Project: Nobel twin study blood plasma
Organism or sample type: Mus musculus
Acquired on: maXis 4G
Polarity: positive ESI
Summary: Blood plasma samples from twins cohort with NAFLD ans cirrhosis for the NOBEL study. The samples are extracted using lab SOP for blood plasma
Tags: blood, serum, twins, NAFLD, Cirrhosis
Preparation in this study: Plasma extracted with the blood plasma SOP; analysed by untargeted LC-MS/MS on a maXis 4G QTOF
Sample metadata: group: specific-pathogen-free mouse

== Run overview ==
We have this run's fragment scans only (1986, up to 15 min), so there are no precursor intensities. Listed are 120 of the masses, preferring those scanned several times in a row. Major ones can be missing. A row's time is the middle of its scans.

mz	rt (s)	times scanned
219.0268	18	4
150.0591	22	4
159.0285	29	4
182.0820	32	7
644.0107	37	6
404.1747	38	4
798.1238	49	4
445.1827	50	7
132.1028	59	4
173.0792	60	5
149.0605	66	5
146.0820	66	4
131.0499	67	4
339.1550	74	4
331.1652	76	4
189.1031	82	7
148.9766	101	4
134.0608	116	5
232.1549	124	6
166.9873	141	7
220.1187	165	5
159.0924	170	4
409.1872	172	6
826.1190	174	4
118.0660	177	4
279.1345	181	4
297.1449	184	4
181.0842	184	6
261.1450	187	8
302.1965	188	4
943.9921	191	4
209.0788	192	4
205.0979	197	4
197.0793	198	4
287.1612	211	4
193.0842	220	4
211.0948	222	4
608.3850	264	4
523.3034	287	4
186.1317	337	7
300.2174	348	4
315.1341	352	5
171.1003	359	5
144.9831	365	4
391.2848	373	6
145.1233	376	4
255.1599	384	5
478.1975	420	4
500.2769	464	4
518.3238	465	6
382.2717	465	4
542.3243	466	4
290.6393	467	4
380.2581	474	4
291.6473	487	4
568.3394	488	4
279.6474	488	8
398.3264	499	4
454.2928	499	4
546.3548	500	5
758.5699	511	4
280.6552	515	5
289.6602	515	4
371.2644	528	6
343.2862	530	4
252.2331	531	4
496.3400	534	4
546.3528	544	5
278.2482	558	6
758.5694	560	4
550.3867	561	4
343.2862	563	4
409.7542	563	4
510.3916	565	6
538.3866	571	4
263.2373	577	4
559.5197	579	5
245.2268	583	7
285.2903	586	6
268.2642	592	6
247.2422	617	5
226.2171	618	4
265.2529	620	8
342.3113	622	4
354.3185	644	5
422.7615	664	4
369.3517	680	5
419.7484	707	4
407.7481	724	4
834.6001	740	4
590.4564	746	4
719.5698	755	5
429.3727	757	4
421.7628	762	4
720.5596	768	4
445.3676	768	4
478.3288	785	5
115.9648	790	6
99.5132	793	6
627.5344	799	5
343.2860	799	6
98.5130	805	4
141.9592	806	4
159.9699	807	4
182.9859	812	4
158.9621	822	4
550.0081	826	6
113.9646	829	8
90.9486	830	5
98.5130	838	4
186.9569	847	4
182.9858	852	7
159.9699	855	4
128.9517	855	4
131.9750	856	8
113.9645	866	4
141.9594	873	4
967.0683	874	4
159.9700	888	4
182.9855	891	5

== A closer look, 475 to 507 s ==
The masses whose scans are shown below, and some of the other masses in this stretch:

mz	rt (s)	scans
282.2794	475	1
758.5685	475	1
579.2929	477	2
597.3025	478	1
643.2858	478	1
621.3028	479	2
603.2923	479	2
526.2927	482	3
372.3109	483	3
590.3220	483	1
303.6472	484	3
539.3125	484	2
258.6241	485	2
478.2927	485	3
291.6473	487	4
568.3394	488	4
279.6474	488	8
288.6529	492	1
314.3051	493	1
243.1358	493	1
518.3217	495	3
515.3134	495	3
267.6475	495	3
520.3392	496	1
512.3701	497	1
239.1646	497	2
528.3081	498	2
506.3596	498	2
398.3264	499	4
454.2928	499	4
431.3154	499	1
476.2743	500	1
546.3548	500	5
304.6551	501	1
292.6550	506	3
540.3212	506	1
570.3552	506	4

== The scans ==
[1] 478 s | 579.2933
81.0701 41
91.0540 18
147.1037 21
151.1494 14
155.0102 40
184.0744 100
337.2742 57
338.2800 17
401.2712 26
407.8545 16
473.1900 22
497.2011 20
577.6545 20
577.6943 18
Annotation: Fragments with one fitting formula: 151.1494 C11H19+, 91.0540 C7H7+, 81.0701 C6H9+. Commonly read as 91.0540 (benzyl or tropylium), though other structures fit.

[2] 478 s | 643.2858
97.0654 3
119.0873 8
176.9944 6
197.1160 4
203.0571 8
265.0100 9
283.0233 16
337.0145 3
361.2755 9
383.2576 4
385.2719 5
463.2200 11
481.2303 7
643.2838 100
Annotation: Fragments with one fitting formula: 97.0654 C6H9O+.

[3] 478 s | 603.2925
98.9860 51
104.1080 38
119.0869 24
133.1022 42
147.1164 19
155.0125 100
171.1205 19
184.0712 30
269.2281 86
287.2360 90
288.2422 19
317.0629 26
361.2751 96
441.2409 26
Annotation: Mass differences fit C6H10O5 to 441.2409. Fragments with one fitting formula: 133.1022 C10H13+, 119.0869 C9H11+, 104.1080 C5H14NO+. Commonly read as 104.1080 (choline), though other structures fit.

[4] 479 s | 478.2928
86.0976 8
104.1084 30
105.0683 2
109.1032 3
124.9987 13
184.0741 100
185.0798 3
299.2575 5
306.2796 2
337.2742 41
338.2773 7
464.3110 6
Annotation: Ion formula C23H45NO7P+; adduct and structure open. A better scan would help confirm this.
Peak formulas, by exact mass:
337.2742 = C21H37O3+
184.0741 = C5H15NO4P+
104.1084 = C5H14NO+
86.0976 = C5H12N+

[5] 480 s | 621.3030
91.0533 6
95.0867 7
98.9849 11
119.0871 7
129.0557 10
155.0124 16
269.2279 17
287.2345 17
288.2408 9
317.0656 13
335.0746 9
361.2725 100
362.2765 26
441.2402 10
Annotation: Ion formula C29H50O12P+; adduct and structure open. A better scan would help confirm this.

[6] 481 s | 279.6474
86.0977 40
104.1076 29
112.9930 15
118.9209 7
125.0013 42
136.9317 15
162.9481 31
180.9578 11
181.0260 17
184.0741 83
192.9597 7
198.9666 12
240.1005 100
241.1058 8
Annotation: Unknown.

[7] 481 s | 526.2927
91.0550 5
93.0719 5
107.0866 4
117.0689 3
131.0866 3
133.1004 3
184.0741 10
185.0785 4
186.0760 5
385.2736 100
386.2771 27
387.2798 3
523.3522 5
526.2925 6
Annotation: Ion formula C27H45NO7P+; adduct and structure open.

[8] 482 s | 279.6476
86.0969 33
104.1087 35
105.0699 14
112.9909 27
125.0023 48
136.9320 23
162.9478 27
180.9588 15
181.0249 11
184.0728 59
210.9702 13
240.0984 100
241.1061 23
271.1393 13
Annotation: Not annotated.

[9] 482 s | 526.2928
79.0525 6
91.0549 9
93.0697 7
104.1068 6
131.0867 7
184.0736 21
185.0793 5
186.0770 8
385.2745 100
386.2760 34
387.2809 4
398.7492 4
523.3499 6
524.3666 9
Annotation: Ion formula C27H45NO7P+; adduct and structure open.

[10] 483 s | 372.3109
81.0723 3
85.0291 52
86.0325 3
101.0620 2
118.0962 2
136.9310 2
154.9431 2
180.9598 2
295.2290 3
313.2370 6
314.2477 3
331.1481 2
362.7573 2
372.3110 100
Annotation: Ion formula C21H42NO4+; adduct and structure open. Likely class: Fatty Acyls.
Peak formulas, by exact mass:
372.3110 = precursor
295.2290 = C18H31O3+
85.0291 = C4H5O2+

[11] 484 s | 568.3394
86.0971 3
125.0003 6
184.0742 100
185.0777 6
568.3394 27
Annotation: [M+H]+ of LPC 22:6, C30H50NO7P; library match, given at the level the spectrum supports. Belongs to lysophosphatidylcholine.
Peak formulas, by exact mass:
568.3394 = precursor
184.0742 = C5H15NO4P+
125.0003 = C2H6O4P+
86.0971 = C5H12N+

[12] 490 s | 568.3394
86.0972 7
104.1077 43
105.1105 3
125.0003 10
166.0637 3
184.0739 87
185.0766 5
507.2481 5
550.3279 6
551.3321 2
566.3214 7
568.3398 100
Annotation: lysophosphatidylcholine; LPC 22:6; C30H50NO7P; [M+H]+.
Peak formulas, by exact mass:
568.3398 = precursor
184.0739 = C5H15NO4P+
125.0003 = C2H6O4P+
104.1077 = C5H14NO+
86.0972 = C5H12N+

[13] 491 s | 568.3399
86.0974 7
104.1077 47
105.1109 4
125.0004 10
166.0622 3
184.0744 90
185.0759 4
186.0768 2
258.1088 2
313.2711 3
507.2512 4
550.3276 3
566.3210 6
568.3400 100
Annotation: lysophosphatidylcholine; LPC 22:6; C30H50NO7P; [M+H]+. The chain is known only by its carbons and double bonds.
Peak formulas, by exact mass:
568.3400 = precursor
184.0744 = C5H15NO4P+
125.0004 = C2H6O4P+
104.1077 = C5H14NO+
86.0974 = C5H12N+

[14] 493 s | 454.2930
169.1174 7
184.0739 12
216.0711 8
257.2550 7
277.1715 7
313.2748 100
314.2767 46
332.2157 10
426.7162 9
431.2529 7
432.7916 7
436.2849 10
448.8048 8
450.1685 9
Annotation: Ion formula C21H45NO7P+; adduct and structure open. Likely class: Glycerophospholipids.
Peak formulas, by exact mass:
436.2849 = C21H43NO6P+ (H2O lost)
313.2748 = C19H37O3+
184.0739 = C5H15NO4P+

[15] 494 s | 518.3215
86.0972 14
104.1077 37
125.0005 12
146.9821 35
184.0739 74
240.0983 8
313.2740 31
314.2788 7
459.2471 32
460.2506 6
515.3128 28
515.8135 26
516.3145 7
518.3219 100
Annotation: Ion formula C24H50NNaO7P+; adduct and structure open. Likely class: Glycerophospholipids.
Peak formulas, by exact mass:
313.2740 = C19H37O3+
146.9821 = C2H5NaO4P+
104.1077 = C5H14NO+
86.0972 = C5H12N+

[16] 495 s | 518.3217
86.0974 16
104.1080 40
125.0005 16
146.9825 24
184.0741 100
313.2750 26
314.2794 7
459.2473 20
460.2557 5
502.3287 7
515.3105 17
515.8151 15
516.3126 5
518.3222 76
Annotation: Ion formula C24H50NNaO7P+; adduct and structure open. Likely class: Glycerophospholipids.
Peak formulas, by exact mass:
518.3222 = precursor
313.2750 = C19H37O3+
146.9825 = C2H5NaO4P+
104.1080 = C5H14NO+
86.0974 = C5H12N+

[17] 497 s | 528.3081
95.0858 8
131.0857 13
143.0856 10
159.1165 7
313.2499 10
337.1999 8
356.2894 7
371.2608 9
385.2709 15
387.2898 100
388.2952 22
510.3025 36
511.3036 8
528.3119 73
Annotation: [M+H]+ of LPE 22:5, C27H46NO7P (rule-based lipid annotation).
Peak formulas, by exact mass:
528.3119 = precursor
510.3025 = C27H45NO6P+ (H2O lost)
387.2898 = C25H39O3+
371.2608 = C24H35O3+
143.0856 = C11H11+
131.0857 = C10H11+
95.0858 = C7H11+

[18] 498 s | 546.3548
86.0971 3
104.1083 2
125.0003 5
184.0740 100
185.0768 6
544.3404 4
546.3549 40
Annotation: lysophosphatidylcholine; LPC 20:3; C28H52NO7P; [M+H]+.
Peak formulas, by exact mass:
546.3549 = precursor
184.0740 = C5H15NO4P+
125.0003 = C2H6O4P+

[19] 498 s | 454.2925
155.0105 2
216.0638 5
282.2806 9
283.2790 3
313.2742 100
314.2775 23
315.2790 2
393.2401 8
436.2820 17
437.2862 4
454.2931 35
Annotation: LPE 16:0, C21H44NO7P, [M+H]+; lysophosphatidylethanolamine by its class-specific fragments. Branching and the place of the chain on the backbone are not determined.
Peak formulas, by exact mass:
454.2931 = precursor
393.2401 = C19H38O6P+ (C2H7NO lost)
313.2742 = C19H37O3+
282.2806 = C18H36NO+
216.0638 = C5H15NO6P+

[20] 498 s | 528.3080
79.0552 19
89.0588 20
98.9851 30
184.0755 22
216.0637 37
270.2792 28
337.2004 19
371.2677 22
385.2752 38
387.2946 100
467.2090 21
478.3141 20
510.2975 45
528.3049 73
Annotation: Formula only (level 4): ion C27H47NO7P+; adduct uncertain.
Peak formulas, by exact mass:
270.2792 = C17H36NO+
216.0637 = C5H15NO6P+
98.9851 = H4O4P+
79.0552 = C6H7+

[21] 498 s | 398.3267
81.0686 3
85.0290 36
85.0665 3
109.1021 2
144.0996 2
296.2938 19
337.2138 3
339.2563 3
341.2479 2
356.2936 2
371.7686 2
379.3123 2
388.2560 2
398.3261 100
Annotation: Ion formula C23H44NO4+; adduct and structure open. Likely class: Fatty Acyls.
Peak formulas, by exact mass:
398.3261 = precursor
339.2563 = C20H35O4+ (C3H9N lost)
109.1021 = C8H13+
85.0290 = C4H5O2+

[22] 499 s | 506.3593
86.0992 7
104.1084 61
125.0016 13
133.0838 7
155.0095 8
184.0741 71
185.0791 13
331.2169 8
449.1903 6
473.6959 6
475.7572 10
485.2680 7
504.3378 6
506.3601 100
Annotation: Ion formula C26H53NO6P+; adduct and structure open. Likely class: Glycerophospholipids.
Peak formulas, by exact mass:
506.3601 = precursor
184.0741 = C5H15NO4P+
104.1084 = C5H14NO+

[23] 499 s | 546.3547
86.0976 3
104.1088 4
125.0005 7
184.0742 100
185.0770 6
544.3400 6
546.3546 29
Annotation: [M+H]+ of LPC 20:3, C28H52NO7P (rule-based lipid annotation).
Peak formulas, by exact mass:
546.3546 = precursor
184.0742 = C5H15NO4P+
125.0005 = C2H6O4P+

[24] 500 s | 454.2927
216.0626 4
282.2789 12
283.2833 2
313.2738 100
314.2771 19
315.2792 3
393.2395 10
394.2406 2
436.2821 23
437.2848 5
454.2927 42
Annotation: Fragments are those of a lysophosphatidylethanolamine. Mass fits LPE 16:0, C21H44NO7P, as [M+H]+.
Peak formulas, by exact mass:
454.2927 = precursor
313.2738 = C19H37O3+

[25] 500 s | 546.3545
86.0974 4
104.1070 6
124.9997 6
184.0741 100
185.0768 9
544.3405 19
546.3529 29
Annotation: Fragments are those of a lysophosphatidylcholine. Mass fits LPC 20:3, C28H52NO7P, as [M+H]+.
Peak formulas, by exact mass:
546.3529 = precursor
184.0741 = C5H15NO4P+
124.9997 = C2H6O4P+
104.1070 = C5H14NO+

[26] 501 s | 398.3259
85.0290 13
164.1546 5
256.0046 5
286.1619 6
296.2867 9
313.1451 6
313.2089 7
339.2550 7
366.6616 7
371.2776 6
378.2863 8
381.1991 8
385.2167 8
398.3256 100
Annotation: Level 3: CAR 16:1 | C23H43NO4 | [M+H]+.
Peak formulas, by exact mass:
398.3256 = precursor
339.2550 = C20H35O4+ (C3H9N lost)
85.0290 = C4H5O2+

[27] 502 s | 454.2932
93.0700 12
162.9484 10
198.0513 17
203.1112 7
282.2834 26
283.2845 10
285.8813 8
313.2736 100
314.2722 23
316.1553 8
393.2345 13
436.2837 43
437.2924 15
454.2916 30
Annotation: lysophosphatidylethanolamine; LPE 16:0; C21H44NO7P; [M+H]+.
Peak formulas, by exact mass:
454.2916 = precursor
436.2837 = C21H43NO6P+ (H2O lost)
316.1553 = C11H27NO7P+
314.2722 = C18H36NO3+
93.0700 = C7H9+

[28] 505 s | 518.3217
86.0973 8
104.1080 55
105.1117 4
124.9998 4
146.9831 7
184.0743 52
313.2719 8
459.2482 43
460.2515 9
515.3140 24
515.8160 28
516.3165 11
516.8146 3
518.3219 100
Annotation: Ion formula C24H50NNaO7P+; adduct and structure open. Likely class: Glycerophospholipids.
Peak formulas, by exact mass:
459.2482 = C21H41NaO7P+ (C3H9N lost)
146.9831 = C2H5NaO4P+
104.1080 = C5H14NO+
86.0973 = C5H12N+

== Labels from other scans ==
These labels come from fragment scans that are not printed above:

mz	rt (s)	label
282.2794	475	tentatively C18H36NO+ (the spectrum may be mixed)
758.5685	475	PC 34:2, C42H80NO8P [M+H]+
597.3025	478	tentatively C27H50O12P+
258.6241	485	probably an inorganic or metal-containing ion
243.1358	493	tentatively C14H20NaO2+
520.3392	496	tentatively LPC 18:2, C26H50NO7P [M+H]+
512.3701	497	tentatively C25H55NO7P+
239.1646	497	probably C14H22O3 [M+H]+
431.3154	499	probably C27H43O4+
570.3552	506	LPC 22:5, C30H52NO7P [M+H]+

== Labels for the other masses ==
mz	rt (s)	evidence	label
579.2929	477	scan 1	no label
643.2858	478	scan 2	no label
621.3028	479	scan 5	probably C29H50O12P+
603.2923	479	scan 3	no label
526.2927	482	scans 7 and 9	probably C27H45NO7P+
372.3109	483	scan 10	C21H42NO4+
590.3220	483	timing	probably [M+Na]+ of the molecule that gives 568.3394 (putatively LPC 22:6)
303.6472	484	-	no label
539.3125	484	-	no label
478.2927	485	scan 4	probably C23H45NO7P+
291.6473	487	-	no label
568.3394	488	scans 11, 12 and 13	putatively LPC 22:6, C30H50NO7P [M+H]+
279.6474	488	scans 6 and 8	no label
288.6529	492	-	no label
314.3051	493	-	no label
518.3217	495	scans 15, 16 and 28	C24H50NNaO7P+
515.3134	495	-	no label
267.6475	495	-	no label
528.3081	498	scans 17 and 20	LPE 22:5, C27H46NO7P [M+H]+
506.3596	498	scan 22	C26H53NO6P+
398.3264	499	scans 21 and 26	CAR 16:1, C23H43NO4 [M+H]+
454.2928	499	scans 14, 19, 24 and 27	LPE 16:0, C21H44NO7P [M+H]+
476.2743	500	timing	probably [M+Na]+ of the molecule that gives 454.2928 (LPE 16:0)
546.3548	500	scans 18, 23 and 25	LPC 20:3, C28H52NO7P [M+H]+
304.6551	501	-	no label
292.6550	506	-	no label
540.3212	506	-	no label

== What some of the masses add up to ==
- At 488 s, 2 masses probably come from one molecule, putatively LPC 22:6 (C30H50NO7P): 568.3394 [M+H]+ and 590.3220 [M+Na]+.
- At 499 s, 2 masses probably come from one molecule, LPE 16:0 (C21H44NO7P): 454.2928 [M+H]+ and 476.2743 [M+Na]+.